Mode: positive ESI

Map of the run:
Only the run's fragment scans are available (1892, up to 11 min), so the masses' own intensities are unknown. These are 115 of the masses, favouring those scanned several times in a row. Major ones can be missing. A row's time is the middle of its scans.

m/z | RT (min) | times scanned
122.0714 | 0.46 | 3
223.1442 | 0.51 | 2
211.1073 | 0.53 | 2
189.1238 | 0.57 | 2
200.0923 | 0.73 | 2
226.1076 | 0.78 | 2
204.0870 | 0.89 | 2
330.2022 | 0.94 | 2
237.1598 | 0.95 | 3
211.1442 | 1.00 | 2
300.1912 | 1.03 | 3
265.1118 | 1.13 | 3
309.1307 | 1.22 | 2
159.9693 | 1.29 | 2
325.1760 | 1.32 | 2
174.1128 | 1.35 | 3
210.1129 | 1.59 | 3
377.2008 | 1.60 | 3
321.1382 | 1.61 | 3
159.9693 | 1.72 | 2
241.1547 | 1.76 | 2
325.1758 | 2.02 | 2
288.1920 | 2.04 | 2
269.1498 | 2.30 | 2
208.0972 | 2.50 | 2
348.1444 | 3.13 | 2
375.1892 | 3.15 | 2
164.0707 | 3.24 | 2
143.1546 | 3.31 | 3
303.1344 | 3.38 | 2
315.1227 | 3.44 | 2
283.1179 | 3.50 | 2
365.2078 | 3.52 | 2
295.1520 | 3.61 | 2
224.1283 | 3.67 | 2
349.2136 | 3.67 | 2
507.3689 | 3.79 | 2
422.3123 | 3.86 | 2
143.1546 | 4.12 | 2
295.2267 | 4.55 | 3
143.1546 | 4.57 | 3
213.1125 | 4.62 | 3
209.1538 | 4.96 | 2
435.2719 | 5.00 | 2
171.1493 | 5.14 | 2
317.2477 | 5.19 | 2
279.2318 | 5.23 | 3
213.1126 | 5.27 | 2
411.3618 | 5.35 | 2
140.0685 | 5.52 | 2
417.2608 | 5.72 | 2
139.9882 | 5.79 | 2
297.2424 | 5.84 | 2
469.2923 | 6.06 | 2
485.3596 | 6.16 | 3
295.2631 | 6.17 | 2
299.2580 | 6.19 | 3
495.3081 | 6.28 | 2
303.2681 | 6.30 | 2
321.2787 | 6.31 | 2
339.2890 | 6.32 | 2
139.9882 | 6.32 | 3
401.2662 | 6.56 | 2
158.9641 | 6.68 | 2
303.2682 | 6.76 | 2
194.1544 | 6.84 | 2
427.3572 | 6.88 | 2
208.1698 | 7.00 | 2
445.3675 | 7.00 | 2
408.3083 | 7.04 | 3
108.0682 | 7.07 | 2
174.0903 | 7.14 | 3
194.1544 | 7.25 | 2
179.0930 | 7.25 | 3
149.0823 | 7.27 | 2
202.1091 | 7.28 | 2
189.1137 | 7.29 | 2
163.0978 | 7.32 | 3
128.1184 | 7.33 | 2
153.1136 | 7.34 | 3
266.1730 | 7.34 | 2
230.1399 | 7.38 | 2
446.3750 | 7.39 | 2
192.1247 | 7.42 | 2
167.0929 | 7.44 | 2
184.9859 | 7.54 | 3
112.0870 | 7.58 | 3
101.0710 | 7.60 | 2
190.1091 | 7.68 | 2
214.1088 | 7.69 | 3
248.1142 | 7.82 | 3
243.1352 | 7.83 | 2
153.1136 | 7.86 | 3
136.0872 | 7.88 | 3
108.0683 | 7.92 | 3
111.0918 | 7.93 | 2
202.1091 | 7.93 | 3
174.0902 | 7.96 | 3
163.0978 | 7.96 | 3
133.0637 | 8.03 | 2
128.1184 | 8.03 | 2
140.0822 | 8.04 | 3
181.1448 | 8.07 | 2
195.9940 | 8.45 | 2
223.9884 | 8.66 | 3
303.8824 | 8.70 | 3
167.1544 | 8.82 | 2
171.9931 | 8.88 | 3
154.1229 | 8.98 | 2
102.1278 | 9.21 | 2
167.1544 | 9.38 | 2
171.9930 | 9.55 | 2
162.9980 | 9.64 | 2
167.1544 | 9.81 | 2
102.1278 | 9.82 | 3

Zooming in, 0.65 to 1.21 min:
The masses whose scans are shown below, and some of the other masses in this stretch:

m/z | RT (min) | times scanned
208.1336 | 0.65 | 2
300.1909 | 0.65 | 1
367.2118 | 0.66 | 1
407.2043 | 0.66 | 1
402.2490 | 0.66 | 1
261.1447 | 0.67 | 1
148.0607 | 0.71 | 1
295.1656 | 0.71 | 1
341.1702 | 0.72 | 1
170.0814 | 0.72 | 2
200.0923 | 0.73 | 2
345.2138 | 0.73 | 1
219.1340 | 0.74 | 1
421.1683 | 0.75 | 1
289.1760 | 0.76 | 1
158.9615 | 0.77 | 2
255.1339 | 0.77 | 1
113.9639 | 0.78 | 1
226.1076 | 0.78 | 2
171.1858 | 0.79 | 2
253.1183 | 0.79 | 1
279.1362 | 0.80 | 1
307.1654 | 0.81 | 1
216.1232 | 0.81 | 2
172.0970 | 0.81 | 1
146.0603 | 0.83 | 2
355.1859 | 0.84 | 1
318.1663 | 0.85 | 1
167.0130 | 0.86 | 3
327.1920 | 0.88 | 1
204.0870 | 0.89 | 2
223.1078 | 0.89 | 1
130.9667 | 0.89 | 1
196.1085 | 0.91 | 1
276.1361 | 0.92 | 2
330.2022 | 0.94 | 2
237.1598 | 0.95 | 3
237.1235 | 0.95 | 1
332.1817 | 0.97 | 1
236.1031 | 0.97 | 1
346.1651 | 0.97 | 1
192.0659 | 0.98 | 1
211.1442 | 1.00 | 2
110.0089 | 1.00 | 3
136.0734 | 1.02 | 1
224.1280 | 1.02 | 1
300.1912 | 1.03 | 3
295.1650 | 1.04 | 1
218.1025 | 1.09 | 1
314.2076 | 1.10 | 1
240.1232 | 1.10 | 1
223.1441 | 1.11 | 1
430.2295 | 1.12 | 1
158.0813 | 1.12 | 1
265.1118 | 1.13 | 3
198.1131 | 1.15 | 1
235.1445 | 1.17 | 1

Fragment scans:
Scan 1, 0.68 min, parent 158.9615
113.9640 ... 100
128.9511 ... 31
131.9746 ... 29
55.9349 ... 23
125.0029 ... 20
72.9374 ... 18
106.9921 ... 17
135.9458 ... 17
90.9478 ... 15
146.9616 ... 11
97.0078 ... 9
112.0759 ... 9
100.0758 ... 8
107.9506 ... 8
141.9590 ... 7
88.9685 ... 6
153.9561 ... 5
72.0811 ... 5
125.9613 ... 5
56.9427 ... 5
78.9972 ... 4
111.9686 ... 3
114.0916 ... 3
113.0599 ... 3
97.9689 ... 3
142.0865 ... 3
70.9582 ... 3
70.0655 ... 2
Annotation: Reads as salt cluster ion. Confidence 0.80.

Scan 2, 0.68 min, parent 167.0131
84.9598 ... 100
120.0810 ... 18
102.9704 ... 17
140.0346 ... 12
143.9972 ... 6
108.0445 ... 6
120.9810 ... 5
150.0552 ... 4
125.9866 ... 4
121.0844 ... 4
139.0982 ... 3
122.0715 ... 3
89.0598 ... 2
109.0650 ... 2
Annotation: Likely calcium adduct ion: CaC5H7N2O2+. Confidence 0.86.

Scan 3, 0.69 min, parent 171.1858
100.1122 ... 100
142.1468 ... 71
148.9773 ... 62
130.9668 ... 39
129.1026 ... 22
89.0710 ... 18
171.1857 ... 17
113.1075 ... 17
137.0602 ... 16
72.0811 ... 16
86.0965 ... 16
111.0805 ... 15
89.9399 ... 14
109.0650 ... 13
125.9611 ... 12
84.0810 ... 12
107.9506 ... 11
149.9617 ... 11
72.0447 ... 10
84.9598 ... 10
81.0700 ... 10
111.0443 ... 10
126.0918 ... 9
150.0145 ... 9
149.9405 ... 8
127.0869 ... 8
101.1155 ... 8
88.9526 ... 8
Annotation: Ion C10H23N2+, likely [M+H]+ of C10H22N2; structure open.

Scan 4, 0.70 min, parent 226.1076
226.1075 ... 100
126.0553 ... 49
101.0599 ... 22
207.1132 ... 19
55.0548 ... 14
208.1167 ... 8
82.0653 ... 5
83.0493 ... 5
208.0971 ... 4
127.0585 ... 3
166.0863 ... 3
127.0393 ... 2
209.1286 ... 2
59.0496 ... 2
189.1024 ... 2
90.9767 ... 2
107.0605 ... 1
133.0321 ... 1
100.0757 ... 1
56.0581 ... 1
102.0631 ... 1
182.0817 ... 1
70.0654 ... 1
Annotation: Ion C11H16NO4+, likely [M+H]+ of C11H15NO4; structure open. Confidence 0.78.
Chance of each structure for C11H15NO4 [M+H]+:
- 0.17 5-(3-hydroxy-2-methyl-4-oxo-1-pyridinyl)pentanoic acid, Cc1c(O)c(=O)ccn1CCCCC(=O)O
- 0.83 something else
Fragment ions:
- 55.0548: C4H7+ loss of C7H9NO4
- 59.0496: C3H7O+ loss of C8H9NO3
- 82.0653: C5H8N+ loss of C6H8O4
- 83.0493: C5H7O+ loss of C6H9NO3
- 101.0599: C5H9O2+ loss of C6H7NO2
- 126.0553: C6H8NO2+ loss of C5H8O2
- 127.0393: C6H7O3+ loss of C5H9NO
- 166.0863: C9H12NO2+ loss of C2H4O2
- 208.0971: C11H14NO3+ loss of H2O
- 226.1075: C11H16NO4+ precursor

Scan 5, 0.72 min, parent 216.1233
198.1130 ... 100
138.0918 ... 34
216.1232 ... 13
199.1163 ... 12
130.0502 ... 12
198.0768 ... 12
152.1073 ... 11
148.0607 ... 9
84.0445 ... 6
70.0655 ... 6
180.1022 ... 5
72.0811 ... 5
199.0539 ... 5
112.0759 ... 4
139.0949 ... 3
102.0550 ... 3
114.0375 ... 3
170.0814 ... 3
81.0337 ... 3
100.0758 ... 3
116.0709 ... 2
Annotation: Ion C10H18NO4+, likely [M+H]+ of C10H17NO4; structure open. Confidence 0.91.
Chance of each structure for C10H17NO4 [M+H]+:
- 0.20 2-(cyclopentylamino)pentanedioic acid, O=C(O)CCC(NC1CCCC1)C(=O)O
- 0.80 something else
Fragment ions:
- 70.0655: C4H8N+ loss of C6H10O4
- 72.0811: C4H10N+ loss of C6H8O4
- 84.0445: C4H6NO+ loss of C6H12O3
- 112.0759: C6H10NO+ loss of C4H8O3
- 130.0502: C5H8NO3+ loss of C5H10O
- 138.0918: C8H12NO+ loss of C2H6O3
- 148.0607: C5H10NO4+ loss of C5H8
- 152.1073: C9H14NO+ loss of CH2O2 + H2O
- 180.1022: C10H14NO2+ loss of 2 H2O
- 198.1130: C10H16NO3+ loss of H2O
- 216.1232: C10H18NO4+ precursor

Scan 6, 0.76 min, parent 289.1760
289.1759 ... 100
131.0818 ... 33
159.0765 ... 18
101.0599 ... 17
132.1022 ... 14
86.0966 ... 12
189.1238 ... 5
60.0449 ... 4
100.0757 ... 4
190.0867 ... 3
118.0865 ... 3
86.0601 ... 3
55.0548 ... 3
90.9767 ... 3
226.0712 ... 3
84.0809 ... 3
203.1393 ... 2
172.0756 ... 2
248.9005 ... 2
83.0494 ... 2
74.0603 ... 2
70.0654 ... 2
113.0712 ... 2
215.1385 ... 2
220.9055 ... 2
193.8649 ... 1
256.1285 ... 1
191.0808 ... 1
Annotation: The ion is C13H25N2O5+. Confidence 0.93.
Fragment ions:
- 55.0548: C4H7+
- 60.0449: C2H6NO+
- 70.0654: C4H8N+
- 74.0603: C3H8NO+
- 83.0494: C5H7O+
- 84.0809: C5H10N+
- 86.0601: C4H8NO+
- 86.0966: C5H12N+
- 100.0757: C5H10NO+ loss of C8H15NO4
- 101.0599: C5H9O2+ loss of C8H16N2O3
- 113.0712: C5H9N2O+ loss of C8H16O4
- 118.0865: C5H12NO2+ loss of C8H13NO3
- 131.0818: C5H11N2O2+ loss of C8H14O3
- 132.1022: C6H14NO2+ loss of C7H11NO3
- 159.0765: C6H11N2O3+ loss of C7H14O2
- 172.0756: C11H10NO+
- 189.1238: C8H17N2O3+ loss of C5H8O2
- 190.0867: C11H12NO2+
- 191.0808: C10H11N2O2+
- 203.1393: C9H19N2O3+ loss of C4H6O2
- 215.1385: C10H19N2O3+ loss of C3H6O2
- 289.1759: C13H25N2O5+ precursor

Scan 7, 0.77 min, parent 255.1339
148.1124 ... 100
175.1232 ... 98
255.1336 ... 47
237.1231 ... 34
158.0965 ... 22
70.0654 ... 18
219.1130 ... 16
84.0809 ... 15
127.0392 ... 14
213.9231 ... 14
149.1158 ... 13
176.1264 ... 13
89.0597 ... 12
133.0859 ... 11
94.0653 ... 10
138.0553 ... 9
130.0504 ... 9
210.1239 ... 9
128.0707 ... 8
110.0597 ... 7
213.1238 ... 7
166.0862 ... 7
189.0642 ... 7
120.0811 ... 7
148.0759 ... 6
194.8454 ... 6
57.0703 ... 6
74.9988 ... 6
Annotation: [M+H]+ of C12H18N2O4; best candidate, uncertain: pyrraline, NC(CCCCn1c(C=O)ccc1CO)C(=O)O. Confidence 0.66. Class: Carboxylic acids and derivatives.
Chance of each structure for C12H18N2O4 [M+H]+:
- 0.66 pyrraline, NC(CCCCn1c(C=O)ccc1CO)C(=O)O
- 0.04 NC(CCCCc1cc(CO)[nH]c1C=O)C(=O)O
- 0.30 something else
Fragment ions:
- 57.0703: C4H9+ loss of C8H10N2O4
- 70.0654: C4H8N+ loss of C8H11NO4
- 84.0809: C5H10N+ loss of C7H9NO4
- 89.0597: C4H9O2+ loss of C8H10N2O2
- 94.0653: C6H8N+ loss of C6H11NO4
- 110.0597: C6H8NO+ loss of C6H11NO3
- 120.0811: C8H10N+ loss of C4H9NO4
- 127.0392: C6H7O3+ loss of C6H12N2O
- 128.0707: C6H10NO2+ loss of C6H9NO2
- 130.0504: C5H8NO3+ loss of C7H11NO
- 133.0859: C6H13O3+ loss of C6H6N2O
- 138.0553: C7H8NO2+ loss of C5H11NO2
- 148.0759: C9H10NO+ loss of C3H9NO3
- 148.1124: C10H14N+ loss of C2H5NO4
- 158.0965: C11H12N+
- 166.0862: C9H12NO2+ loss of C3H7NO2
- 175.1232: C11H15N2+ loss of CH4O4
- 213.1238: C10H17N2O3+ loss of C2H2O
- 219.1130: C12H15N2O2+ loss of 2 H2O
- 237.1231: C12H17N2O3+ loss of H2O
- 255.1336: C12H19N2O4+ precursor

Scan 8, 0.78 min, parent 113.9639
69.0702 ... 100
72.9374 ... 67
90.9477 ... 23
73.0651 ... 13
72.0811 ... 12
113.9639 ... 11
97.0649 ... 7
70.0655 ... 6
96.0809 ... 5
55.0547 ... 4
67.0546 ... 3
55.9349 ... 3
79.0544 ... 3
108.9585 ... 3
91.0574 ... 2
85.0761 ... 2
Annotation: Likely iron adduct ion: FeC2H4NO+. A better scan would help confirm this. Confidence 0.95.

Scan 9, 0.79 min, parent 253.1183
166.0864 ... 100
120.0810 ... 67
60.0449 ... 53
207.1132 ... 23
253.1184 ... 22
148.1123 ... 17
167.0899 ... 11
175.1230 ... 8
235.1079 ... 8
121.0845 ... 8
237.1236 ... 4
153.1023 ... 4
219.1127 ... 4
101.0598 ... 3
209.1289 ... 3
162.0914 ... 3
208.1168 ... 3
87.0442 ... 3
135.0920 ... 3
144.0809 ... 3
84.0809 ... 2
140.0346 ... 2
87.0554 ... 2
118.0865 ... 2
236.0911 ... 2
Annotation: Formula C12H16N2O4, ion [M+H]+. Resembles Ser-phe (NC(CO)C(=O)NC(Cc1ccccc1)C(=O)O) but not peak for peak; possibly an isomer. Compound class: Organic acids and derivatives / Carboxylic acids and derivatives.
Fragment ions:
- 60.0449: C2H6NO+ loss of C10H11NO3
- 84.0809: C5H10N+ loss of C7H7NO4
- 87.0554: C3H7N2O+ loss of C9H10O3
- 120.0810: C8H10N+ loss of C4H7NO4
- 144.0809: C10H10N+ loss of C2H7NO4
- 162.0914: C10H12NO+ loss of C2H5NO3
- 166.0864: C9H12NO2+ loss of C3H5NO2
- 207.1132: C11H15N2O2+ loss of CH2O2
- 235.1079: C12H15N2O3+ loss of H2O
- 253.1184: C12H17N2O4+ precursor

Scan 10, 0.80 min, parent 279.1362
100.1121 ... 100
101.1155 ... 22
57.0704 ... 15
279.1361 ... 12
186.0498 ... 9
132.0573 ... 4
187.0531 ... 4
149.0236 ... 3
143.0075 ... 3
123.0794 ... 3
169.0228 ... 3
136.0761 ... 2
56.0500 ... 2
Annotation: By mass alone: 100.1121 C6H14N+, 57.0704 C4H9+. No confident formula. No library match.

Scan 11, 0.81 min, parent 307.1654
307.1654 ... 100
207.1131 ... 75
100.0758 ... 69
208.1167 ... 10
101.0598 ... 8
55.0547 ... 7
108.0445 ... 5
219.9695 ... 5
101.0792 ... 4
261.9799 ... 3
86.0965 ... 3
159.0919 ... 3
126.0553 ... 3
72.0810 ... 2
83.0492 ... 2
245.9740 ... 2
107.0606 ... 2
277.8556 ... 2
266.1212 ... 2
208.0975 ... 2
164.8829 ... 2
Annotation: Ion formula probably C16H23N2O4+. Another ion of the same compound would help confirm this. Confidence 0.77.
Fragment ions:
- 55.0547: C4H7+
- 100.0758: C5H10NO+
- 101.0598: C5H9O2+
- 108.0445: C6H6NO+ loss of C10H17NO3
- 207.1131: C11H15N2O2+ loss of C5H8O2
- 307.1654: C16H23N2O4+ precursor

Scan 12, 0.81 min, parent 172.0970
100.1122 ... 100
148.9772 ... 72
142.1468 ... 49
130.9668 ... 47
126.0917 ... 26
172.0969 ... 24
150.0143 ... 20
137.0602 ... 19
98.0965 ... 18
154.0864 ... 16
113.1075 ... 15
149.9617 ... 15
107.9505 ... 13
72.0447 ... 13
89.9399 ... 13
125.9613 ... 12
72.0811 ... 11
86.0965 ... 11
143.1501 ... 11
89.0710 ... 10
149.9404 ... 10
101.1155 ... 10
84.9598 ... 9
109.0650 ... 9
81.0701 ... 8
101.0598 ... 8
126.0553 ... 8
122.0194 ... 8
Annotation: Ion C8H14NO3+, likely [M+H]+ of C8H13NO3; structure open. Much of the strong signal is not assigned to this ion.

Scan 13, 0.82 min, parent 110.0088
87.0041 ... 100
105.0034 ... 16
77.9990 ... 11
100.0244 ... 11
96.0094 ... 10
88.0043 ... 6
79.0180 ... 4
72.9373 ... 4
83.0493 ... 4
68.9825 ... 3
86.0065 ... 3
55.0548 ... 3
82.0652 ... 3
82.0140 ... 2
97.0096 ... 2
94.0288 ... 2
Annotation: Likely magnesium adduct ion: MgC3H4NO2+. Confidence 0.94.

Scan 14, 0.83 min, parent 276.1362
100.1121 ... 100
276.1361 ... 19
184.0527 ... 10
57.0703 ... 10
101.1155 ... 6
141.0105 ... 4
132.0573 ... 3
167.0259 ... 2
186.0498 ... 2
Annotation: By mass alone: 100.1121 C6H14N+, 57.0703 C4H9+. Tentative formulas, best first: C12H23NO4P+ 0.49. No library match.

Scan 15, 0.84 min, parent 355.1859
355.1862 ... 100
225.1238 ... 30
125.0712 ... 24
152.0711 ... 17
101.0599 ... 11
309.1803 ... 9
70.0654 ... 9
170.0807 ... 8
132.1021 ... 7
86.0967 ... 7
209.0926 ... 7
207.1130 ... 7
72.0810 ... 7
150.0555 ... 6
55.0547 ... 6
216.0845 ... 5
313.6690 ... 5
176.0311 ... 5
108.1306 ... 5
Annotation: Ion formula probably C17H27N2O6+. A better scan would help confirm this. Confidence 0.78.
Fragment ions:
- 55.0547: C4H7+
- 70.0654: C4H8N+
- 72.0810: C4H10N+
- 86.0967: C5H12N+
- 101.0599: C5H9O2+
- 125.0712: C6H9N2O+
- 132.1021: C6H14NO2+
- 150.0555: C8H8NO2+
- 152.0711: C8H10NO2+
- 170.0807: C8H12NO3+ loss of C9H15NO3
- 207.1130: C11H15N2O2+ loss of C6H12O4
- 209.0926: C10H13N2O3+ loss of C7H14O3
- 225.1238: C11H17N2O3+ loss of C6H10O3
- 355.1862: C17H27N2O6+ precursor

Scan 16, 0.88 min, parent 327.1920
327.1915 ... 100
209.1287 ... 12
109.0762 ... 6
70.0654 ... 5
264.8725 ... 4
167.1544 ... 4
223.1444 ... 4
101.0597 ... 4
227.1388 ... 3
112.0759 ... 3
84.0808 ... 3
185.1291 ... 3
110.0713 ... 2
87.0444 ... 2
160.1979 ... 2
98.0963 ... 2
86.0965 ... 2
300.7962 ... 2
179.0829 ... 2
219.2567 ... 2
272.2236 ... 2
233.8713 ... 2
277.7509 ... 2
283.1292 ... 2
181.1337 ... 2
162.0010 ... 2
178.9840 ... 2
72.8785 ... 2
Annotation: Ion C16H27N2O5+, likely [M+H]+ of C16H26N2O5; structure open. A better scan would help confirm this. Confidence 0.74.
Chance of each structure for C16H26N2O5 [M+H]+:
- 0.31 CC(C)(C)OC(=O)N1CCCC(C(=O)N2CCCC2C(=O)O)C1
- 0.69 something else
Fragment ions:
- 70.0654: C4H8N+
- 84.0808: C5H10N+
- 86.0965: C5H12N+
- 87.0444: C4H7O2+
- 98.0963: C6H12N+
- 101.0597: C5H9O2+
- 109.0762: C6H9N2+
- 112.0759: C6H10NO+
- 167.1544: C10H19N2+ loss of C6H8O5
- 181.1337: C10H17N2O+ loss of C6H10O4
- 185.1291: C9H17N2O2+ loss of C7H10O3
- 209.1287: C11H17N2O2+ loss of C5H10O3
- 223.1444: C12H19N2O2+ loss of C4H8O3
- 227.1388: C11H19N2O3+ loss of C5H8O2
- 283.1292: C13H19N2O5+ loss of C3H8
- 327.1915: C16H27N2O5+ precursor

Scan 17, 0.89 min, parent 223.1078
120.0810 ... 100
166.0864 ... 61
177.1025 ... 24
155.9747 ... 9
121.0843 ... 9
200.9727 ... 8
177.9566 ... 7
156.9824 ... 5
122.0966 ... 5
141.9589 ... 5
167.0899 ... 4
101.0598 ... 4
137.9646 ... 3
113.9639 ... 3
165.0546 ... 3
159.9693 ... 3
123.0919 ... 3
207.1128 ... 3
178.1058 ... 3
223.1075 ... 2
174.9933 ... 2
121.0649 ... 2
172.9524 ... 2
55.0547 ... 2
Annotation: [M+H]+ of C11H14N2O3; probably Glycyl-phenylalanine, NCC(=O)NC(Cc1ccccc1)C(=O)O or a near isomer. Confidence 0.88. Class: Carboxylic acids and derivatives.
Fragment ions:
- 120.0810: C8H10N+ loss of C3H5NO3
- 122.0966: C8H12N+ loss of C3H3NO3
- 166.0864: C9H12NO2+ loss of C2H3NO
- 177.1025: C10H13N2O+ loss of CH2O2
- 223.1075: C11H15N2O3+ precursor

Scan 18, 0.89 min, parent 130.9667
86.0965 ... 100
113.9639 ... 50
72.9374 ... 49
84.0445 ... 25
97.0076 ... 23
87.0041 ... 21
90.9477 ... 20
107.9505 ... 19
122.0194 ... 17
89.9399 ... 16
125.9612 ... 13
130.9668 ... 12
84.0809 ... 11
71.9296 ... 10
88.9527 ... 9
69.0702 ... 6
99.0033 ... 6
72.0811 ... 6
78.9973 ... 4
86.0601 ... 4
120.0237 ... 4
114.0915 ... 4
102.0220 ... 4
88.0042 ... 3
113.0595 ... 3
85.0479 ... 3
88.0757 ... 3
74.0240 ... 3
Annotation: Likely iron adduct ion: FeC2H5NO2+. Confidence 0.97.

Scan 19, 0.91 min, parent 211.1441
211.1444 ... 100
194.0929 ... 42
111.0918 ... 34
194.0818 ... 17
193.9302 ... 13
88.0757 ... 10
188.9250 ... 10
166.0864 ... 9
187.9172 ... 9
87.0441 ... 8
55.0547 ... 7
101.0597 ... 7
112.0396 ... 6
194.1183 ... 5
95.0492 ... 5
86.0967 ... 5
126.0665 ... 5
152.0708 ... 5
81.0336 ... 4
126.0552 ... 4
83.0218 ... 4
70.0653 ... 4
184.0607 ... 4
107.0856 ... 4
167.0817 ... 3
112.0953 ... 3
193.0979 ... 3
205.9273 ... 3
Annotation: Ion formula probably C11H19N2O2+. Confidence 0.50.
Fragment ions:
- 55.0547: C4H7+ loss of C7H12N2O2
- 70.0653: C4H8N+ loss of C7H11NO2
- 81.0336: C5H5O+ loss of C6H14N2O
- 86.0967: C5H12N+ loss of C6H7NO2
- 87.0441: C4H7O2+ loss of C7H12N2
- 88.0757: C4H10NO+ loss of C7H9NO
- 95.0492: C6H7O+ loss of C5H12N2O
- 101.0597: C5H9O2+ loss of C6H10N2
- 107.0856: C8H11+ loss of C3H8N2O2
- 111.0918: C6H11N2+ loss of C5H8O2
- 112.0396: C5H6NO2+ loss of C6H13N
- 126.0552: C6H8NO2+ loss of C5H11N
- 152.0708: C8H10NO2+ loss of C3H9N
- 166.0864: C9H12NO2+ loss of C2H7N
- 167.0817: C8H11N2O2+ loss of C3H8
- 194.1183: C11H16NO2+ loss of NH3
- 211.1444: C11H19N2O2+ precursor

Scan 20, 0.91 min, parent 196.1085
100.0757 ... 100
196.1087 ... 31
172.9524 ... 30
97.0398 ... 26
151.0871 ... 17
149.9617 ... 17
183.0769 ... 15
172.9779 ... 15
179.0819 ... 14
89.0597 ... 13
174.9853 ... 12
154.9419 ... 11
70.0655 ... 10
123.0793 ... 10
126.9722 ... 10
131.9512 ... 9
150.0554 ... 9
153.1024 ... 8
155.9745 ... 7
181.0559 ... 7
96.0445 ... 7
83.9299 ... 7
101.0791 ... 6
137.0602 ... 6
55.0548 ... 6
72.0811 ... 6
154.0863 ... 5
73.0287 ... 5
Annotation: Mass differences fit NH3 to 179.0819, CH3NO to 151.0871. By mass alone: 154.0863 C8H12NO2+, 153.1024 C8H13N2O+, 151.0871 C8H11N2O+, 137.0602 C8H9O2+, 100.0757 C5H10NO+, 97.0398 C4H5N2O+, 96.0445 C5H6NO+, 89.0597 C4H9O2+, 73.0287 C3H5O2+, 72.0811 C4H10N+, 70.0655 C4H8N+, 55.0548 C4H7+. No confident formula. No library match.

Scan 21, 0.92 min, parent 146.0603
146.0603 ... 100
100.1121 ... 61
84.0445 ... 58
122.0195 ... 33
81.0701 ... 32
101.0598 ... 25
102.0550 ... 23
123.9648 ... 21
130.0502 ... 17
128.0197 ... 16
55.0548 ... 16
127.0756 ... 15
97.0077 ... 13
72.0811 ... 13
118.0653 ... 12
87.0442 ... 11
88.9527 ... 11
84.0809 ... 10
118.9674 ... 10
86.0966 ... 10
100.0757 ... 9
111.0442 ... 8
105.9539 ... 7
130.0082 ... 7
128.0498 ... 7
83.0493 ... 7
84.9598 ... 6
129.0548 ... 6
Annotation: The ion is C9H8NO+. A better scan would help confirm this. Much of the strong signal is not assigned to this ion.

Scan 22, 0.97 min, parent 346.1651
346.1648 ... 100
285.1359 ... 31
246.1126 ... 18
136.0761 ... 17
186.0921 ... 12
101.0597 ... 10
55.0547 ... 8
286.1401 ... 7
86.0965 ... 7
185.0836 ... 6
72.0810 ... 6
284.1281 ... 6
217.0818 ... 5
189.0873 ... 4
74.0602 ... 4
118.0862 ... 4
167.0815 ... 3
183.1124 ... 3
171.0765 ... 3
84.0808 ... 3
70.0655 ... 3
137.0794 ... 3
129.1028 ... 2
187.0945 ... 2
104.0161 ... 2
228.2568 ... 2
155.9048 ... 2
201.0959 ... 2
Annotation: Ion formula probably C19H24NO5+. A better scan would help confirm this. Confidence 0.70.
Fragment ions:
- 55.0547: C4H7+
- 70.0655: C4H8N+
- 72.0810: C4H10N+
- 74.0602: C3H8NO+
- 84.0808: C5H10N+
- 86.0965: C5H12N+
- 101.0597: C5H9O2+
- 118.0862: C5H12NO2+
- 136.0761: C8H10NO+
- 185.0836: C12H11NO+•
- 186.0921: C12H12NO+ loss of C7H12O4
- 246.1126: C14H16NO3+ loss of C5H8O2
- 284.1281: C17H18NO3+ loss of C2H6O2
- 285.1359: C17H19NO3+•
- 346.1648: C19H24NO5+ precursor

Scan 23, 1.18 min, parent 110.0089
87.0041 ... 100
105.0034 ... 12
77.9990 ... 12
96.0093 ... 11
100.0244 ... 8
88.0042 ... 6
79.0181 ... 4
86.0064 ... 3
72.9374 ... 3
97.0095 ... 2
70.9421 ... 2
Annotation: Likely magnesium adduct ion: MgC3H4NO2+. Confidence 0.94.

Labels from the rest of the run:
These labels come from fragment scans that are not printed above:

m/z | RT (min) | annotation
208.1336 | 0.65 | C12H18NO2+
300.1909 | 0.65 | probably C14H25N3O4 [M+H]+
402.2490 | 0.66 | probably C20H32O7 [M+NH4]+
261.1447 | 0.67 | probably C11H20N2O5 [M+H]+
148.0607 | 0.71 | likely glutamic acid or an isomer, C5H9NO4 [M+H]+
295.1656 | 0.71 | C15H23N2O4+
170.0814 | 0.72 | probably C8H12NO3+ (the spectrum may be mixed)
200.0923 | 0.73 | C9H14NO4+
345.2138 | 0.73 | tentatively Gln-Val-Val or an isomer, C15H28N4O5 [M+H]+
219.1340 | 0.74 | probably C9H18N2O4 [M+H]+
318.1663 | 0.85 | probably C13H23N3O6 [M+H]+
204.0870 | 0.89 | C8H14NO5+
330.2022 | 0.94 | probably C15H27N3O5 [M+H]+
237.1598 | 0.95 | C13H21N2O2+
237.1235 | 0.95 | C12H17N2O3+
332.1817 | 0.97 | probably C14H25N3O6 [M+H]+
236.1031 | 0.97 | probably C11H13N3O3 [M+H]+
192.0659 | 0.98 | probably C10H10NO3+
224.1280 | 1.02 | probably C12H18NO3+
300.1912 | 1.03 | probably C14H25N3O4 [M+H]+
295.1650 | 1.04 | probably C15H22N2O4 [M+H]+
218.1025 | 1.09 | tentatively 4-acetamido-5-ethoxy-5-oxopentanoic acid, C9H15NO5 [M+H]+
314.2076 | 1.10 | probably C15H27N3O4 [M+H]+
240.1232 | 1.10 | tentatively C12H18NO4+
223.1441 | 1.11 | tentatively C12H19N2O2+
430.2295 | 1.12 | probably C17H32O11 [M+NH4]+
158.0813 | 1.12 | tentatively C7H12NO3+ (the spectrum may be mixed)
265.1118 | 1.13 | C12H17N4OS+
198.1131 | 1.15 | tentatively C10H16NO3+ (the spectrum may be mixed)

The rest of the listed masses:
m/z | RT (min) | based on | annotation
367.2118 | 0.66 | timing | probably [M+H-H2O]+ of the molecule that gives 402.2490 (C20H32O7)
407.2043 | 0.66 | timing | probably [M+Na]+ of the molecule that gives 402.2490 (C20H32O7)
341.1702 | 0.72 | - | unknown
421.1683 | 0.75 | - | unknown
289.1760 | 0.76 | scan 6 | C13H25N2O5+
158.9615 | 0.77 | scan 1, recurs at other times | probably a salt cluster ion (perhaps background, or a peak's tail)
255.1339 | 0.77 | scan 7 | tentatively pyrraline, C12H18N2O4 [M+H]+
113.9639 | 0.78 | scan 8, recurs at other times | probably an iron adduct ion (perhaps background, or a peak's tail)
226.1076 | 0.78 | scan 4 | probably C11H15NO4 [M+H]+
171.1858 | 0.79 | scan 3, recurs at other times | probably C10H22N2 [M+H]+ (perhaps background, or a peak's tail)
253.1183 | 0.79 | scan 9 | tentatively Ser-phe or an isomer, C12H16N2O4 [M+H]+
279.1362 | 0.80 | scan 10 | unknown
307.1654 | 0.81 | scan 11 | tentatively C16H23N2O4+
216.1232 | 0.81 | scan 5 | probably C10H17NO4 [M+H]+
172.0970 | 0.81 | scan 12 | probably C8H13NO3 [M+H]+ (the spectrum may be mixed)
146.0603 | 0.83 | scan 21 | probably C9H8NO+ (the spectrum may be mixed)
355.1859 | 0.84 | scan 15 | tentatively C17H27N2O6+
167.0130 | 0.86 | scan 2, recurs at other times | probably a calcium adduct ion (perhaps background, or a peak's tail)
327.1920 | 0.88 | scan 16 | probably C16H26N2O5 [M+H]+
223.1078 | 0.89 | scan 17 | likely Glycyl-phenylalanine or an isomer, C11H14N2O3 [M+H]+
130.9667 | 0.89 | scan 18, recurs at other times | probably an iron adduct ion (perhaps background, or a peak's tail)
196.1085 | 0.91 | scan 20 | unknown
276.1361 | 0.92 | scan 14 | unknown
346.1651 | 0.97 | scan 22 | tentatively C19H24NO5+
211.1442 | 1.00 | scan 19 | tentatively C11H19N2O2+
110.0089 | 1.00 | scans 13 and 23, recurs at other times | probably a magnesium adduct ion (perhaps background, or a peak's tail)
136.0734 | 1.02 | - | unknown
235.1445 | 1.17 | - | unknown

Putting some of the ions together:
- At 0.66 min, 3 masses probably come from one molecule, C20H32O7: 402.2490 [M+NH4]+, 407.2043 [M+Na]+ and 367.2118 [M+H-H2O]+.